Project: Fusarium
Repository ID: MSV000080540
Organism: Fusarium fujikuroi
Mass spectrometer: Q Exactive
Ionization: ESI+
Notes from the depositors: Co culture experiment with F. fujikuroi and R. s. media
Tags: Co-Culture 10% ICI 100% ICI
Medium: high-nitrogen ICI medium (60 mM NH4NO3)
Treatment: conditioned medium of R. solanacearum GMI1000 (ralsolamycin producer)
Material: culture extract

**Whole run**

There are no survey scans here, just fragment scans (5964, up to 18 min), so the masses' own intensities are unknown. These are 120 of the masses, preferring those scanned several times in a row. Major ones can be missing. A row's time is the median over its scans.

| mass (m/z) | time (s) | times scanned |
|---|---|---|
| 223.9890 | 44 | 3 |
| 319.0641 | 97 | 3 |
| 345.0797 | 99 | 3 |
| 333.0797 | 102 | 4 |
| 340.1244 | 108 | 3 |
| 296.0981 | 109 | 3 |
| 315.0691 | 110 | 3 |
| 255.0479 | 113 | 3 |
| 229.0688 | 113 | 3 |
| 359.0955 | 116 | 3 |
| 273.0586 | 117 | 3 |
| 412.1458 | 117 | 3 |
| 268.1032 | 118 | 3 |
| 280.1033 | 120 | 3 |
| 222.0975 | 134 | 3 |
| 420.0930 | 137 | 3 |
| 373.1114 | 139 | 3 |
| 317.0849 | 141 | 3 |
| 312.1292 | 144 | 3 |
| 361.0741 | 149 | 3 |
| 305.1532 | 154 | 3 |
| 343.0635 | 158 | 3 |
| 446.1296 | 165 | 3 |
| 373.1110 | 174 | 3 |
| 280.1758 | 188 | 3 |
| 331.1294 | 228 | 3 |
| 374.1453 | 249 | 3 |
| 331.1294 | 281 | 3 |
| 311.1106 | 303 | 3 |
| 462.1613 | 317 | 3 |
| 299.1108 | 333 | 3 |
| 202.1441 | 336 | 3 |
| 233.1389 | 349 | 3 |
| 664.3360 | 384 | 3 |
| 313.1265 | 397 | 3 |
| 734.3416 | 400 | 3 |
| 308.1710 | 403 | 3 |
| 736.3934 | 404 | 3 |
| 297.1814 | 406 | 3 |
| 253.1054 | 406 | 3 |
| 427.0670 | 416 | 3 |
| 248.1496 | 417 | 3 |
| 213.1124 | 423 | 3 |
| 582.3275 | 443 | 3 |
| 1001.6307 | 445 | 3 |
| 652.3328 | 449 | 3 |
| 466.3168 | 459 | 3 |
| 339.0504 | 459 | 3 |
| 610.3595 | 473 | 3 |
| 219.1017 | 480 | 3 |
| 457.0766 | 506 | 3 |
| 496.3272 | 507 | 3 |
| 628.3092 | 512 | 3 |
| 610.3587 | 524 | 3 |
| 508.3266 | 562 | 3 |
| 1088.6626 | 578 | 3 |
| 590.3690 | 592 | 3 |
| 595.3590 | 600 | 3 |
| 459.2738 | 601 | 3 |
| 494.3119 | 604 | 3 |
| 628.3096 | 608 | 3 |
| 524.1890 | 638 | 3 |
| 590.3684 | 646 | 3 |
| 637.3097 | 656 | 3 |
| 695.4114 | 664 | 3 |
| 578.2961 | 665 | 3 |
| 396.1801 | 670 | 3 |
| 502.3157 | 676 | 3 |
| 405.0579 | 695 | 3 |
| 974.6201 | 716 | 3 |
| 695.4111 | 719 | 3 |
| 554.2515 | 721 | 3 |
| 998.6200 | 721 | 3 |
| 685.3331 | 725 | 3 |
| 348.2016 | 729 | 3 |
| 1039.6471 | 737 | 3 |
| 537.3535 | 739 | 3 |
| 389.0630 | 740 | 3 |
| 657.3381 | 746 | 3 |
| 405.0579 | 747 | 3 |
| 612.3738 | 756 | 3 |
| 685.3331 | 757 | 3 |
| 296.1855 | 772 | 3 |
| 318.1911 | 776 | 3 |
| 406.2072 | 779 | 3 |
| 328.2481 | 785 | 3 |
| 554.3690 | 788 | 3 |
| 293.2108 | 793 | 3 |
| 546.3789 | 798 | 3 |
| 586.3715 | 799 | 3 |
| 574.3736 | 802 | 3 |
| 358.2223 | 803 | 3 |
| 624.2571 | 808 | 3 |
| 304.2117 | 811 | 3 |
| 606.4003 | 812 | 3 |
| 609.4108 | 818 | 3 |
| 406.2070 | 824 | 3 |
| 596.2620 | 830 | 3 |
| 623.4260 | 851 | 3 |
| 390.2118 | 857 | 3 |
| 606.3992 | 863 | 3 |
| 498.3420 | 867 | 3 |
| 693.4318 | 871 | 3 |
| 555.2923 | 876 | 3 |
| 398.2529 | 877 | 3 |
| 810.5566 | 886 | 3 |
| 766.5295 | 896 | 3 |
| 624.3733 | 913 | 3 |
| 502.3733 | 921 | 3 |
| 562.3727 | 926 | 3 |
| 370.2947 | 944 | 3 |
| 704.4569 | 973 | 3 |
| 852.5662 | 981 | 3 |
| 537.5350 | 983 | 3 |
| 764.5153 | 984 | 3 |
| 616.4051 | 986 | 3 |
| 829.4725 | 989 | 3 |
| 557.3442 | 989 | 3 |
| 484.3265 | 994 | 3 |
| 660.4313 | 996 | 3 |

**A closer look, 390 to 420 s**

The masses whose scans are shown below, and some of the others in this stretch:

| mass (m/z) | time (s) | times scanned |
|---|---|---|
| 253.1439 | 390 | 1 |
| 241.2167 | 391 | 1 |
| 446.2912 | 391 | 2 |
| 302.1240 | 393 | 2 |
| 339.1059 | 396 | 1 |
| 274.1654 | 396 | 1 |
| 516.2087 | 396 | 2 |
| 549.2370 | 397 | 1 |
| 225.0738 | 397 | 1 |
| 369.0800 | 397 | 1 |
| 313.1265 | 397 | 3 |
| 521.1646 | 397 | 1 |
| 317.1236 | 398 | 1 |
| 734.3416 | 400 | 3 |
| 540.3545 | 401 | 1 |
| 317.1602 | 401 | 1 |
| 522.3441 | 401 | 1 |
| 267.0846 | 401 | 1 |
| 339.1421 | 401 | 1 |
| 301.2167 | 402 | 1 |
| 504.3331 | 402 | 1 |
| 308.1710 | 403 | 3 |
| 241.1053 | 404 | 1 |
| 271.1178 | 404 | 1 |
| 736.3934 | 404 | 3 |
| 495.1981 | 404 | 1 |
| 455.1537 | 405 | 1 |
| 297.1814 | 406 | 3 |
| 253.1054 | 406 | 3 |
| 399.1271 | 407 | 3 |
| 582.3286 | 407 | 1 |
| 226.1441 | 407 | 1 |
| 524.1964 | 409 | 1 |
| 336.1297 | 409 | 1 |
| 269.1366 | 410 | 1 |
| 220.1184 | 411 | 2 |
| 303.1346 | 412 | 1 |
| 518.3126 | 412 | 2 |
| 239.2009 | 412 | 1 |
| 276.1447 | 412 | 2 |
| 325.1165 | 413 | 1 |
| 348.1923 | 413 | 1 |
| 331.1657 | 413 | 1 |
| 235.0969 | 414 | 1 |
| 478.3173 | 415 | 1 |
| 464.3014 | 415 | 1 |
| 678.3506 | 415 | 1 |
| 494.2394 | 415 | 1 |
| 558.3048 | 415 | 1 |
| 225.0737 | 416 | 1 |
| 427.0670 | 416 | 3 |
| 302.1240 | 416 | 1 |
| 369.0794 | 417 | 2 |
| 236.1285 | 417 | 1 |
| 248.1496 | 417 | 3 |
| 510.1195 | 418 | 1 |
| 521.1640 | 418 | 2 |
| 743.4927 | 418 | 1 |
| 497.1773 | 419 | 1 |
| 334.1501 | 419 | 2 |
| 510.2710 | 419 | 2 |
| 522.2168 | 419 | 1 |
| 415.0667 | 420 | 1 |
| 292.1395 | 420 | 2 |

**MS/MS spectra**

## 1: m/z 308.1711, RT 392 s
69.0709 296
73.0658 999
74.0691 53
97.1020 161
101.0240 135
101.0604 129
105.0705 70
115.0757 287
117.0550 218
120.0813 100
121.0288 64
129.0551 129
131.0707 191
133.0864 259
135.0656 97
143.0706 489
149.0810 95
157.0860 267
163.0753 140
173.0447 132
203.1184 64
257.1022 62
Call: Low-mass fragments fit 133.0864 C6H13O3+, 131.0707 C6H11O3+, 129.0551 C6H9O3+, 117.0550 C5H9O3+, 115.0757 C6H11O2+, 105.0705 C8H9+, 101.0604 C5H9O2+, 101.0240 C4H5O3+, 97.1020 C7H13+.

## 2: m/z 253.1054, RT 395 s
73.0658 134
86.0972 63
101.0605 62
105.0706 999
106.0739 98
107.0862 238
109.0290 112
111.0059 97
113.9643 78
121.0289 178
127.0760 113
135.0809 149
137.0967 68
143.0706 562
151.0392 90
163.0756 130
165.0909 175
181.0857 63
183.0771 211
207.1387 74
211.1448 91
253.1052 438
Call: Low-mass fragments fit 137.0967 C9H13O+, 127.0760 C7H11O2+, 107.0862 C8H11+, 101.0605 C5H9O2+, 86.0972 C5H12N+.

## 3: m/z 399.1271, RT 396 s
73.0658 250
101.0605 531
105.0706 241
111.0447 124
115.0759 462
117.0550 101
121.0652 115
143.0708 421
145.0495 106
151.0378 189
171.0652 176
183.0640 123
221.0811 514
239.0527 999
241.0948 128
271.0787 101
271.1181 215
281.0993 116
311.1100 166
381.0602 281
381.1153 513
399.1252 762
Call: Formula candidates: C12H24N4O9P+, score 0.50; C16H24NaO10+, score 0.34; C17H20N4NaO6+, score 0.15. Top candidate: [M+H]+ of C12H23N4O9P. If C12H24N4O9P+: fragments: 271.1181 C7H20N4O5P+, 221.0811 C6H14N4O3P+, 145.0495 C6H9O4+, 121.0652 C8H9O+, 117.0550 C5H9O3+, 115.0759 C6H11O2+, 111.0447 C6H7O2+, 105.0706 C8H9+, 101.0605 C5H9O2+, 73.0658 C4H9O+.

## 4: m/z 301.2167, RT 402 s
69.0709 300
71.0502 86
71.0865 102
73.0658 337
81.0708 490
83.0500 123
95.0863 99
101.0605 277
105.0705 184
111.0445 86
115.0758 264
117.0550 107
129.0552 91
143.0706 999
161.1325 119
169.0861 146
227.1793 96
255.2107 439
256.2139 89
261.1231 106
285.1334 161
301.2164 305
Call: Likely formula C20H28O2 ([M+H]+, ion C20H29O2+).
Fragment ions:
  301.2164 precursor
  255.2107 C19H27+ (loss of CH2O2)
  227.1793 C17H23+ (loss of C3H6O2)
  161.1325 C12H17+ (loss of C8H12O2)
  115.0758 C6H11O2+ (loss of C14H18)
  111.0445 C6H7O2+ (loss of C14H22)
  105.0705 C8H9+ (loss of C12H20O2)
  101.0605 C5H9O2+
  95.0863 C7H11+
  83.0500 C5H7O+
  81.0708 C6H9+
  73.0658 C4H9O+
  71.0865 C5H11+
  71.0502 C4H7O+
  69.0709 C5H9+

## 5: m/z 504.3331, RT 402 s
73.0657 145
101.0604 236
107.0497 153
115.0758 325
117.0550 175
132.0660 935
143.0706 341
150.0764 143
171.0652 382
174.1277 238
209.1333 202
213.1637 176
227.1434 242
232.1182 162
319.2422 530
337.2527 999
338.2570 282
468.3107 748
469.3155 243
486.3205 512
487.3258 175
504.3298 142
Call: Likely formula C29H49NO8 ([M+H-2H2O]+, ion C29H46NO6+). Class: Steroids and steroid derivatives.
Possible structures for C29H49NO8 [M+H-2H2O]+ (probability):
  0.17 CC(CCC(=O)NCC(=O)OCC(O)CO)C1CCC2C3C(O)CC4CC(O)CCC4(C)C3CC(O)C12C (in silico)
  0.83 none of these
Fragment ions:
  504.3298 precursor
  468.3107 C29H42NO4+ (loss of 2 H2O)
  337.2527 C24H33O+ (loss of C5H13NO5)
  232.1182 C10H18NO5+
  227.1434 C16H19O+
  213.1637 C16H21+
  209.1333 C16H17+
  174.1277 C12H16N+
  171.0652 C8H11O4+
  150.0764 C5H12NO4+
  132.0660 C5H10NO3+
  117.0550 C5H9O3+
  115.0758 C6H11O2+
  107.0497 C7H7O+
  101.0604 C5H9O2+
  73.0657 C4H9O+

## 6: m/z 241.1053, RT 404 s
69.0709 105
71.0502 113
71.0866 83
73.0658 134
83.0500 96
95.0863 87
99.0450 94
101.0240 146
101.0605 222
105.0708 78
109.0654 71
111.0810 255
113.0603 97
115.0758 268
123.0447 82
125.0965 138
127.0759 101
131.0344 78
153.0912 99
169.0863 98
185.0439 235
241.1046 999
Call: Neutral losses: C4H8 to 185.0439. Low-mass fragments fit 131.0344 C5H7O4+, 127.0759 C7H11O2+, 125.0965 C8H13O+, 115.0758 C6H11O2+, 113.0603 C6H9O2+, 111.0810 C7H11O+, 105.0708 C8H9+, 101.0605 C5H9O2+, 101.0240 C4H5O3+, 99.0450 C5H7O2+, 95.0863 C7H11+, 83.0500 C5H7O+.

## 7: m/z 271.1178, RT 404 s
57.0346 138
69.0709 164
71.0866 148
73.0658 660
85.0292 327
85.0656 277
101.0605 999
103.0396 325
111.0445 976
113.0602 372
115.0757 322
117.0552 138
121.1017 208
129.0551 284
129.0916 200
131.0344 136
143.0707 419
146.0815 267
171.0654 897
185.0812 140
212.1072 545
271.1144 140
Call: Ion formula probably C13H19O6+.
Fragment ions:
  185.0812 C9H13O4+ (loss of C4H6O2)
  171.0654 C8H11O4+ (loss of C5H8O2)
  131.0344 C5H7O4+ (loss of C8H12O2)
  129.0916 C7H13O2+ (loss of C6H6O4)
  129.0551 C6H9O3+ (loss of C7H10O3)
  121.1017 C9H13+ (loss of C4H6O6)
  117.0552 C5H9O3+ (loss of C8H10O3)
  115.0757 C6H11O2+ (loss of C7H8O4)
  113.0602 C6H9O2+ (loss of C7H10O4)
  111.0445 C6H7O2+ (loss of C7H12O4)
  103.0396 C4H7O3+ (loss of C9H12O3)
  101.0605 C5H9O2+ (loss of C8H10O4)
  85.0656 C5H9O+ (loss of C8H10O5)
  85.0292 C4H5O2+ (loss of C9H14O4)
  73.0658 C4H9O+ (loss of C9H10O5)
  71.0866 C5H11+
  69.0709 C5H9+
  57.0346 C3H5O+

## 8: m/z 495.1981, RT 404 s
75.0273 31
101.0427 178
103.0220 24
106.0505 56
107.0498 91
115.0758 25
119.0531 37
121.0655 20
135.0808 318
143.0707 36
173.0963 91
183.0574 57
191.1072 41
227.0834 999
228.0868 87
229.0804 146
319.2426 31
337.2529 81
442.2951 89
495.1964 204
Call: Low-mass fragments fit 135.0808 C9H11O+, 107.0498 C7H7O+, 106.0505 C3H8NO3+.

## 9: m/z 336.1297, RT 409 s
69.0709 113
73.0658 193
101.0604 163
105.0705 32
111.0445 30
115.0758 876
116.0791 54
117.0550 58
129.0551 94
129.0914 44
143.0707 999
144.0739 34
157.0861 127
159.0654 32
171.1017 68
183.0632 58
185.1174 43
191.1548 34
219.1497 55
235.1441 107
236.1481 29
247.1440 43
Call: Low-mass fragments fit 129.0551 C6H9O3+, 117.0550 C5H9O3+, 115.0758 C6H11O2+, 101.0604 C5H9O2+. Formula candidates: C13H22NO9+, score 0.10.

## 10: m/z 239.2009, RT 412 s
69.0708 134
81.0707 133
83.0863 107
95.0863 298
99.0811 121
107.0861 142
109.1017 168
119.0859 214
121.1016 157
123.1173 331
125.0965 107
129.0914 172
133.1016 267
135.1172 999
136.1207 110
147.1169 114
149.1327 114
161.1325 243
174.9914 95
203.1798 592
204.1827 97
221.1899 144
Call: Likely formula C15H26O2 ([M+H]+, ion C15H27O2+).
Possible structures for C15H26O2 [M+H]+ (probability):
  0.22 Bisabolol oxide A, CC1=CCC(C2(C)CCC(O)C(C)(C)O2)CC1
  0.07 Bisabolol oxide B, CC1=CCC(C2(C)CCC(C(C)(C)O)O2)CC1
  0.05 Armillariol A, CC1=CCC(C(C)=CCC(O)C(C)(C)O)CC1
  0.66 none of these
Fragment ions:
  221.1899 C15H25O+ (loss of H2O)
  203.1798 C15H23+ (loss of 2 H2O)
  161.1325 C12H17+
  149.1327 C11H17+ (loss of C4H10O2)
  135.1172 C10H15+ (loss of C5H12O2)
  129.0914 C7H13O2+ (loss of C8H14)
  125.0965 C8H13O+ (loss of C7H14O)
  123.1173 C9H15+ (loss of C6H12O2)
  121.1016 C9H13+ (loss of C6H14O2)
  119.0859 C9H11+
  109.1017 C8H13+ (loss of C7H14O2)
  107.0861 C8H11+ (loss of C7H16O2)
  99.0811 C6H11O+ (loss of C9H16O)
  95.0863 C7H11+ (loss of C8H16O2)
  83.0863 C6H11+ (loss of C9H16O2)
  81.0707 C6H9+ (loss of C9H18O2)
  69.0708 C5H9+ (loss of C10H18O2)

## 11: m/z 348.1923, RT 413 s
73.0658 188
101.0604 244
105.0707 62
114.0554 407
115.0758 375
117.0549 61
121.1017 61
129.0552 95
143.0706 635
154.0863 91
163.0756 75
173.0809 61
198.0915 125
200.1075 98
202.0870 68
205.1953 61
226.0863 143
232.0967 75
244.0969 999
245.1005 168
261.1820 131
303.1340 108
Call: Ion formula probably C18H26N3O4+. Another ion of the same compound would help confirm this.
Fragment ions:
  303.1340 C16H19N2O4+ (loss of C2H7N)
  244.0969 C14H14NO3+ (loss of C4H12N2O)
  232.0967 C13H14NO3+ (loss of C5H12N2O)
  205.1953 C15H25+ (loss of C3HN3O4)
  202.0870 C12H12NO2+ (loss of C6H14N2O2)
  200.1075 C13H14NO+ (loss of C5H12N2O3)
  198.0915 C13H12NO+ (loss of C5H14N2O3)
  173.0809 C8H13O4+ (loss of C10H13N3)
  163.0756 C10H11O2+ (loss of C8H15N3O2)
  154.0863 C8H12NO2+ (loss of C10H14N2O2)
  129.0552 C6H9O3+
  121.1017 C9H13+
  117.0549 C5H9O3+
  115.0758 C6H11O2+
  114.0554 C5H8NO2+
  105.0707 C8H9+
  101.0604 C5H9O2+
  73.0658 C4H9O+

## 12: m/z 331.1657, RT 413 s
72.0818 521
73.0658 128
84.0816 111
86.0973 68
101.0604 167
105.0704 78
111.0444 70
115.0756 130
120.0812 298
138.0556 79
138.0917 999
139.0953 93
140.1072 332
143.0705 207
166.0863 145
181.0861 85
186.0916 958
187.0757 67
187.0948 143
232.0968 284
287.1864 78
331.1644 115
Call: The ion is C18H23N2O4+.
Fragment ions:
  331.1644 precursor
  232.0968 C13H14NO3+ (loss of C5H9NO)
  187.0757 C12H11O2+ (loss of C6H12N2O2)
  186.0916 C12H12NO+ (loss of C6H11NO3)
  181.0861 C10H13O3+ (loss of C8H10N2O)
  166.0863 C9H12NO2+ (loss of C9H11NO2)
  140.1072 C8H14NO+ (loss of C10H9NO3)
  138.0917 C8H12NO+ (loss of C10H11NO3)
  138.0556 C7H8NO2+ (loss of C11H15NO2)
  120.0812 C8H10N+
  115.0756 C6H11O2+
  111.0444 C6H7O2+
  105.0704 C8H9+
  101.0604 C5H9O2+
  86.0973 C5H12N+
  84.0816 C5H10N+
  73.0658 C4H9O+
  72.0818 C4H10N+

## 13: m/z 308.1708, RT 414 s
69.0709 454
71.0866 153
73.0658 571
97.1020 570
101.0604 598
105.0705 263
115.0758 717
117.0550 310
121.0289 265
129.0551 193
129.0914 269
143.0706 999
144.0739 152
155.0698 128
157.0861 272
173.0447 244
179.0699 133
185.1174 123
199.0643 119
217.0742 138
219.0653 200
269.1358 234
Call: Ion formula probably C13H26NO7+. Another ion of the same compound would help confirm this.
Fragment ions:
  185.1174 C10H17O3+ (loss of C3H9NO4)
  157.0861 C8H13O3+ (loss of C5H13NO4)
  129.0914 C7H13O2+ (loss of C6H13NO5)
  129.0551 C6H9O3+ (loss of C7H17NO4)
  121.0289 C7H5O2+
  117.0550 C5H9O3+ (loss of C8H17NO4)
  115.0758 C6H11O2+ (loss of C7H15NO5)
  105.0705 C8H9+
  101.0604 C5H9O2+
  97.1020 C7H13+
  73.0658 C4H9O+
  71.0866 C5H11+
  69.0709 C5H9+

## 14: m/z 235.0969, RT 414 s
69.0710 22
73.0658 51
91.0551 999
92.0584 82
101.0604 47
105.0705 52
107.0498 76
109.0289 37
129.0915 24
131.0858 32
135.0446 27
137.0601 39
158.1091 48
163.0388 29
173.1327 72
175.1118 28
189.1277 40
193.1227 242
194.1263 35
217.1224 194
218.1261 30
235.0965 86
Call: Likely formula C13H14O4 ([M+H]+, ion C13H15O4+). This scan alone may not settle the call.
Fragment ions:
  235.0965 precursor
  107.0498 C7H7O+ (loss of C6H8O3)
  105.0705 C8H9+ (loss of C5H6O4)
  101.0604 C5H9O2+ (loss of C8H6O2)
  91.0551 C7H7+ (loss of C6H8O4)
  73.0658 C4H9O+ (loss of C9H6O3)

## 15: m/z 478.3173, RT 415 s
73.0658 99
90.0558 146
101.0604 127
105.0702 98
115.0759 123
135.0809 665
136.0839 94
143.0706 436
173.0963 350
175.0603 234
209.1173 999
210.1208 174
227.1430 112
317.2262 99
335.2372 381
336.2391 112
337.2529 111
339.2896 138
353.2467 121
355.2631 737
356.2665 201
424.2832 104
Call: Low-mass fragments fit 135.0809 C9H11O+, 115.0759 C6H11O2+, 105.0702 C8H9+, 101.0604 C5H9O2+, 90.0558 C3H8NO2+. Formula candidates: C27H44NO6+, score 0.31.

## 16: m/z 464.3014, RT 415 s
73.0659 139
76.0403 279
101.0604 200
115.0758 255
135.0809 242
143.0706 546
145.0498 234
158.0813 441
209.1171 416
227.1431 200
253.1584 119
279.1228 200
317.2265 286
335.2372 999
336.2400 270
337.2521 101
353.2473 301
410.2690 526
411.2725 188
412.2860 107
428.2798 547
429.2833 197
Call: Likely formula C26H41NO6 ([M+H]+, ion C26H42NO6+).
Possible structures for C26H41NO6 [M+H]+ (probability):
  0.49 7-oxo-glycodeoxycholate, CC(CCC(=O)NCC(=O)O)C1CCC2C3C(=O)CC4CC(O)CCC4(C)C3CC(O)C12C
  0.51 none of these
Fragment ions:
  428.2798 C26H38NO4+ (loss of 2 H2O)
  410.2690 C26H36NO3+ (loss of 3 H2O)
  353.2473 C24H33O2+
  335.2372 C24H31O+
  317.2265 C24H29+
  279.1228 C15H19O5+ (loss of C11H23NO)
  227.1431 C16H19O+
  209.1171 C12H17O3+
  158.0813 C7H12NO3+
  145.0498 C6H9O4+
  135.0809 C9H11O+
  115.0758 C6H11O2+
  101.0604 C5H9O2+
  76.0403 C2H6NO2+
  73.0659 C4H9O+

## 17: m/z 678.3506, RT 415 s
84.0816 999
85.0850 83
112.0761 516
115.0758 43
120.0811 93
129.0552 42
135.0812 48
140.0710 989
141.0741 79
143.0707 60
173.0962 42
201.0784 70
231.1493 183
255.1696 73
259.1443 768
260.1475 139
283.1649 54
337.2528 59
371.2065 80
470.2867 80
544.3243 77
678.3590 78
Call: Low-mass fragments fit 140.0710 C7H10NO2+, 120.0811 C8H10N+, 112.0761 C6H10NO+, 84.0816 C5H10N+.

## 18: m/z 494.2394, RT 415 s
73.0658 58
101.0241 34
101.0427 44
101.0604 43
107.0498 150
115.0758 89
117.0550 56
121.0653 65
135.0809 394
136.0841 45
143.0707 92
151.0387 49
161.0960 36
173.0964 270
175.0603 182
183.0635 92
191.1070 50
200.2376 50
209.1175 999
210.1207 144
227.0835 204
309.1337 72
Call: Low-mass fragments fit 135.0809 C9H11O+, 121.0653 C8H9O+, 117.0550 C5H9O3+, 115.0758 C6H11O2+, 107.0498 C7H7O+.

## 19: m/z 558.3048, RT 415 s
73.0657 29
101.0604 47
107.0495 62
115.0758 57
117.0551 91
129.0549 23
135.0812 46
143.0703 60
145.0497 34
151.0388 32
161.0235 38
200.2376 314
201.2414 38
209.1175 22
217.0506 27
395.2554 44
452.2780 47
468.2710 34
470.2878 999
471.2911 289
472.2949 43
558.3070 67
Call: Low-mass fragments fit 117.0551 C5H9O3+, 115.0758 C6H11O2+, 107.0495 C7H7O+.

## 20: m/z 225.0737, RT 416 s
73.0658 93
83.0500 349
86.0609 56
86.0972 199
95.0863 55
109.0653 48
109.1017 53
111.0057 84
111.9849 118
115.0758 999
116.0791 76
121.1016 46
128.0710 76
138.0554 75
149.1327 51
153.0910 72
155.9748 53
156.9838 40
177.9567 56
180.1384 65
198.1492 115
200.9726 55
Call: Low-mass fragments fit 115.0758 C6H11O2+, 95.0863 C7H11+, 86.0609 C4H8NO+, 83.0500 C5H7O+.

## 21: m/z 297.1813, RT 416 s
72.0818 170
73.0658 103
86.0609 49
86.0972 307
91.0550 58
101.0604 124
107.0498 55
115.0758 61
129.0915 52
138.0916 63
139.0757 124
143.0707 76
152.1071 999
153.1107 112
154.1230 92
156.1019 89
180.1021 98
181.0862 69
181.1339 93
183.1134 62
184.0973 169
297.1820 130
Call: Low-mass fragments fit 154.1230 C9H16NO+, 138.0916 C8H12NO+, 129.0915 C7H13O2+, 115.0758 C6H11O2+, 107.0498 C7H7O+, 101.0604 C5H9O2+, 91.0550 C7H7+, 86.0972 C5H12N+. Formula candidates: C15H25N2O4+, score 0.14. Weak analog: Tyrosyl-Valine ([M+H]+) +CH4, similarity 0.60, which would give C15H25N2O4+.

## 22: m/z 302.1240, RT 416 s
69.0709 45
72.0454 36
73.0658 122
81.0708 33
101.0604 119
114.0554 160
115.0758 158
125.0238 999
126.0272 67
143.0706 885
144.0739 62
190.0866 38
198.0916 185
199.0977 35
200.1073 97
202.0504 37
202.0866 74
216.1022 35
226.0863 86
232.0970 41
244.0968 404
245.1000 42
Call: Low-mass fragments fit 125.0238 C6H5O3+, 115.0758 C6H11O2+, 114.0554 C5H8NO2+, 101.0604 C5H9O2+.

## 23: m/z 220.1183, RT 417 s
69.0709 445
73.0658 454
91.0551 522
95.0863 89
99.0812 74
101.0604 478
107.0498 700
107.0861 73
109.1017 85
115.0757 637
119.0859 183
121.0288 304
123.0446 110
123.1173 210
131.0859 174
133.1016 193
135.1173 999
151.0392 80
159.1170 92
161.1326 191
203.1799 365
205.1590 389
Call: Low-mass fragments fit 115.0757 C6H11O2+, 101.0604 C5H9O2+, 99.0812 C6H11O+.

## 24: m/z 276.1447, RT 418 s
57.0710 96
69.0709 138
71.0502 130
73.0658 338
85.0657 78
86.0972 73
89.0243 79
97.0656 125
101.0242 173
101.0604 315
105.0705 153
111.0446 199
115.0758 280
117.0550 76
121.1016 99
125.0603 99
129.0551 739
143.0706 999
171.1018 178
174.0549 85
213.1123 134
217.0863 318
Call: Neutral losses: C8H13NO5 to 73.0658. Low-mass fragments fit 129.0551 C6H9O3+, 125.0603 C7H9O2+, 117.0550 C5H9O3+, 115.0758 C6H11O2+, 111.0446 C6H7O2+, 101.0604 C5H9O2+, 101.0242 C4H5O3+, 97.0656 C6H9O+, 89.0243 C3H5O3+, 86.0972 C5H12N+, 85.0657 C5H9O+.

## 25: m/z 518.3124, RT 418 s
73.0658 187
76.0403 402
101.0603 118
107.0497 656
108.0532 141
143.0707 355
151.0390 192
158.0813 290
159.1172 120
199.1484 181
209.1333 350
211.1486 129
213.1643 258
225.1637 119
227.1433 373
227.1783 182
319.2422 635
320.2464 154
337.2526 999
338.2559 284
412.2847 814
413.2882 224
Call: Low-mass fragments fit 159.1172 C12H15+, 107.0497 C7H7O+, 101.0603 C5H9O2+, 76.0403 C2H6NO2+.

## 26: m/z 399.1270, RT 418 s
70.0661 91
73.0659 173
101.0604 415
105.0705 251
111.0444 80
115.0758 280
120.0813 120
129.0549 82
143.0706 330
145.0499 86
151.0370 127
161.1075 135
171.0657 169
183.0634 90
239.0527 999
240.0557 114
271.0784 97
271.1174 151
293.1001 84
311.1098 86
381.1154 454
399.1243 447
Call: Low-mass fragments fit 161.1075 C10H13N2+, 129.0549 C6H9O3+, 120.0813 C8H10N+, 115.0758 C6H11O2+, 111.0444 C6H7O2+, 105.0705 C8H9+, 101.0604 C5H9O2+, 70.0661 C4H8N+.

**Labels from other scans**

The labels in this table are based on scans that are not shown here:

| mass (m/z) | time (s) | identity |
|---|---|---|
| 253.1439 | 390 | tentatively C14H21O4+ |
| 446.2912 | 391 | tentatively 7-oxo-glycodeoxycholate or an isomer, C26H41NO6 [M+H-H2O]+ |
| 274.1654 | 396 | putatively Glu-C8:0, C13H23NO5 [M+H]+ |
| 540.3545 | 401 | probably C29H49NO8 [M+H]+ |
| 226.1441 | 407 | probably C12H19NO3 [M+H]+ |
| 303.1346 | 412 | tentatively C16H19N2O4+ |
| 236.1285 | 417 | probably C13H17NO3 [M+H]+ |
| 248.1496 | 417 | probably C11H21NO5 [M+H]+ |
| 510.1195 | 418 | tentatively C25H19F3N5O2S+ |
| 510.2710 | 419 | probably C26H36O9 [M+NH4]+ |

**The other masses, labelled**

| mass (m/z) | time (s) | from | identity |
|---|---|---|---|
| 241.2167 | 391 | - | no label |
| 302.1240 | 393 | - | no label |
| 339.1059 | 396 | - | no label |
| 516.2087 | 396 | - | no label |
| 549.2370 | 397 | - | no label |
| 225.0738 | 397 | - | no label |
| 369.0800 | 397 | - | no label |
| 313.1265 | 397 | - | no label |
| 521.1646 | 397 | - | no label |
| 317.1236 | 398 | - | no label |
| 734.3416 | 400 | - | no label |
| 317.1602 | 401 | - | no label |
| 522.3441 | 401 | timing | probably [M+H-H2O]+ of the molecule that gives 540.3545 (C29H49NO8) |
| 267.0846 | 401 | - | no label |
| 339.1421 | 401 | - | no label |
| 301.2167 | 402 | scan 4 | probably C20H28O2 [M+H]+ |
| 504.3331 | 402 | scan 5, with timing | probably [M+H-2H2O]+ of the molecule that gives 540.3545 (C29H49NO8) |
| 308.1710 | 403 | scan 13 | tentatively C13H26NO7+ |
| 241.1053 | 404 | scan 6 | no label |
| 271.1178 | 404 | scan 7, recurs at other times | tentatively C13H19O6+ (perhaps background, or a peak's tail) |
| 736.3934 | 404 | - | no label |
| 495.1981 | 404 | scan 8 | no label |
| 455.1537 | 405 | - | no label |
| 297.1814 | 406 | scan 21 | no label |
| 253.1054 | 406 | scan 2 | no label |
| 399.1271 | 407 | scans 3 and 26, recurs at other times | no label (perhaps background, or a peak's tail) |
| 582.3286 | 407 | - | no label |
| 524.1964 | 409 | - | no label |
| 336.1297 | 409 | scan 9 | no label |
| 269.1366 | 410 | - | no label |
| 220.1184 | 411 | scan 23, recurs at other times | no label (perhaps background, or a peak's tail) |
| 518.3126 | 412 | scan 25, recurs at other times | no label (perhaps background, or a peak's tail) |
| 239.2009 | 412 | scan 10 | probably C15H26O2 [M+H]+ |
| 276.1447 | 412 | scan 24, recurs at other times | no label (perhaps background, or a peak's tail) |
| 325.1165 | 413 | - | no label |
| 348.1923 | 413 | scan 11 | tentatively C18H26N3O4+ |
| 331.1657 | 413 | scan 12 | C18H23N2O4+ |
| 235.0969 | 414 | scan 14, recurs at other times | probably C13H14O4 [M+H]+ (perhaps background, or a peak's tail) |
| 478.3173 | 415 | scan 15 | no label |
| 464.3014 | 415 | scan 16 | probably C26H41NO6 [M+H]+ |
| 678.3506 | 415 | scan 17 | no label |
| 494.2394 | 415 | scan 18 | no label |
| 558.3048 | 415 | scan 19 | no label |
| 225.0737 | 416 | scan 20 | no label |
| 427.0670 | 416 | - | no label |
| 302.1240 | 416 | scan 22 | no label |
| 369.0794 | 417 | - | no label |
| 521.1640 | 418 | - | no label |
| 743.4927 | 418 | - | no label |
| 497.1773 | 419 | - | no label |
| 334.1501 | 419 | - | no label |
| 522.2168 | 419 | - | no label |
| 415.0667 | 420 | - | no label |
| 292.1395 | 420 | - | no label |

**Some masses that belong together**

- At 401 s, 3 masses probably come from one molecule, C29H49NO8: 540.3545 [M+H]+, 522.3441 [M+H-H2O]+ and 504.3331 [M+H-2H2O]+.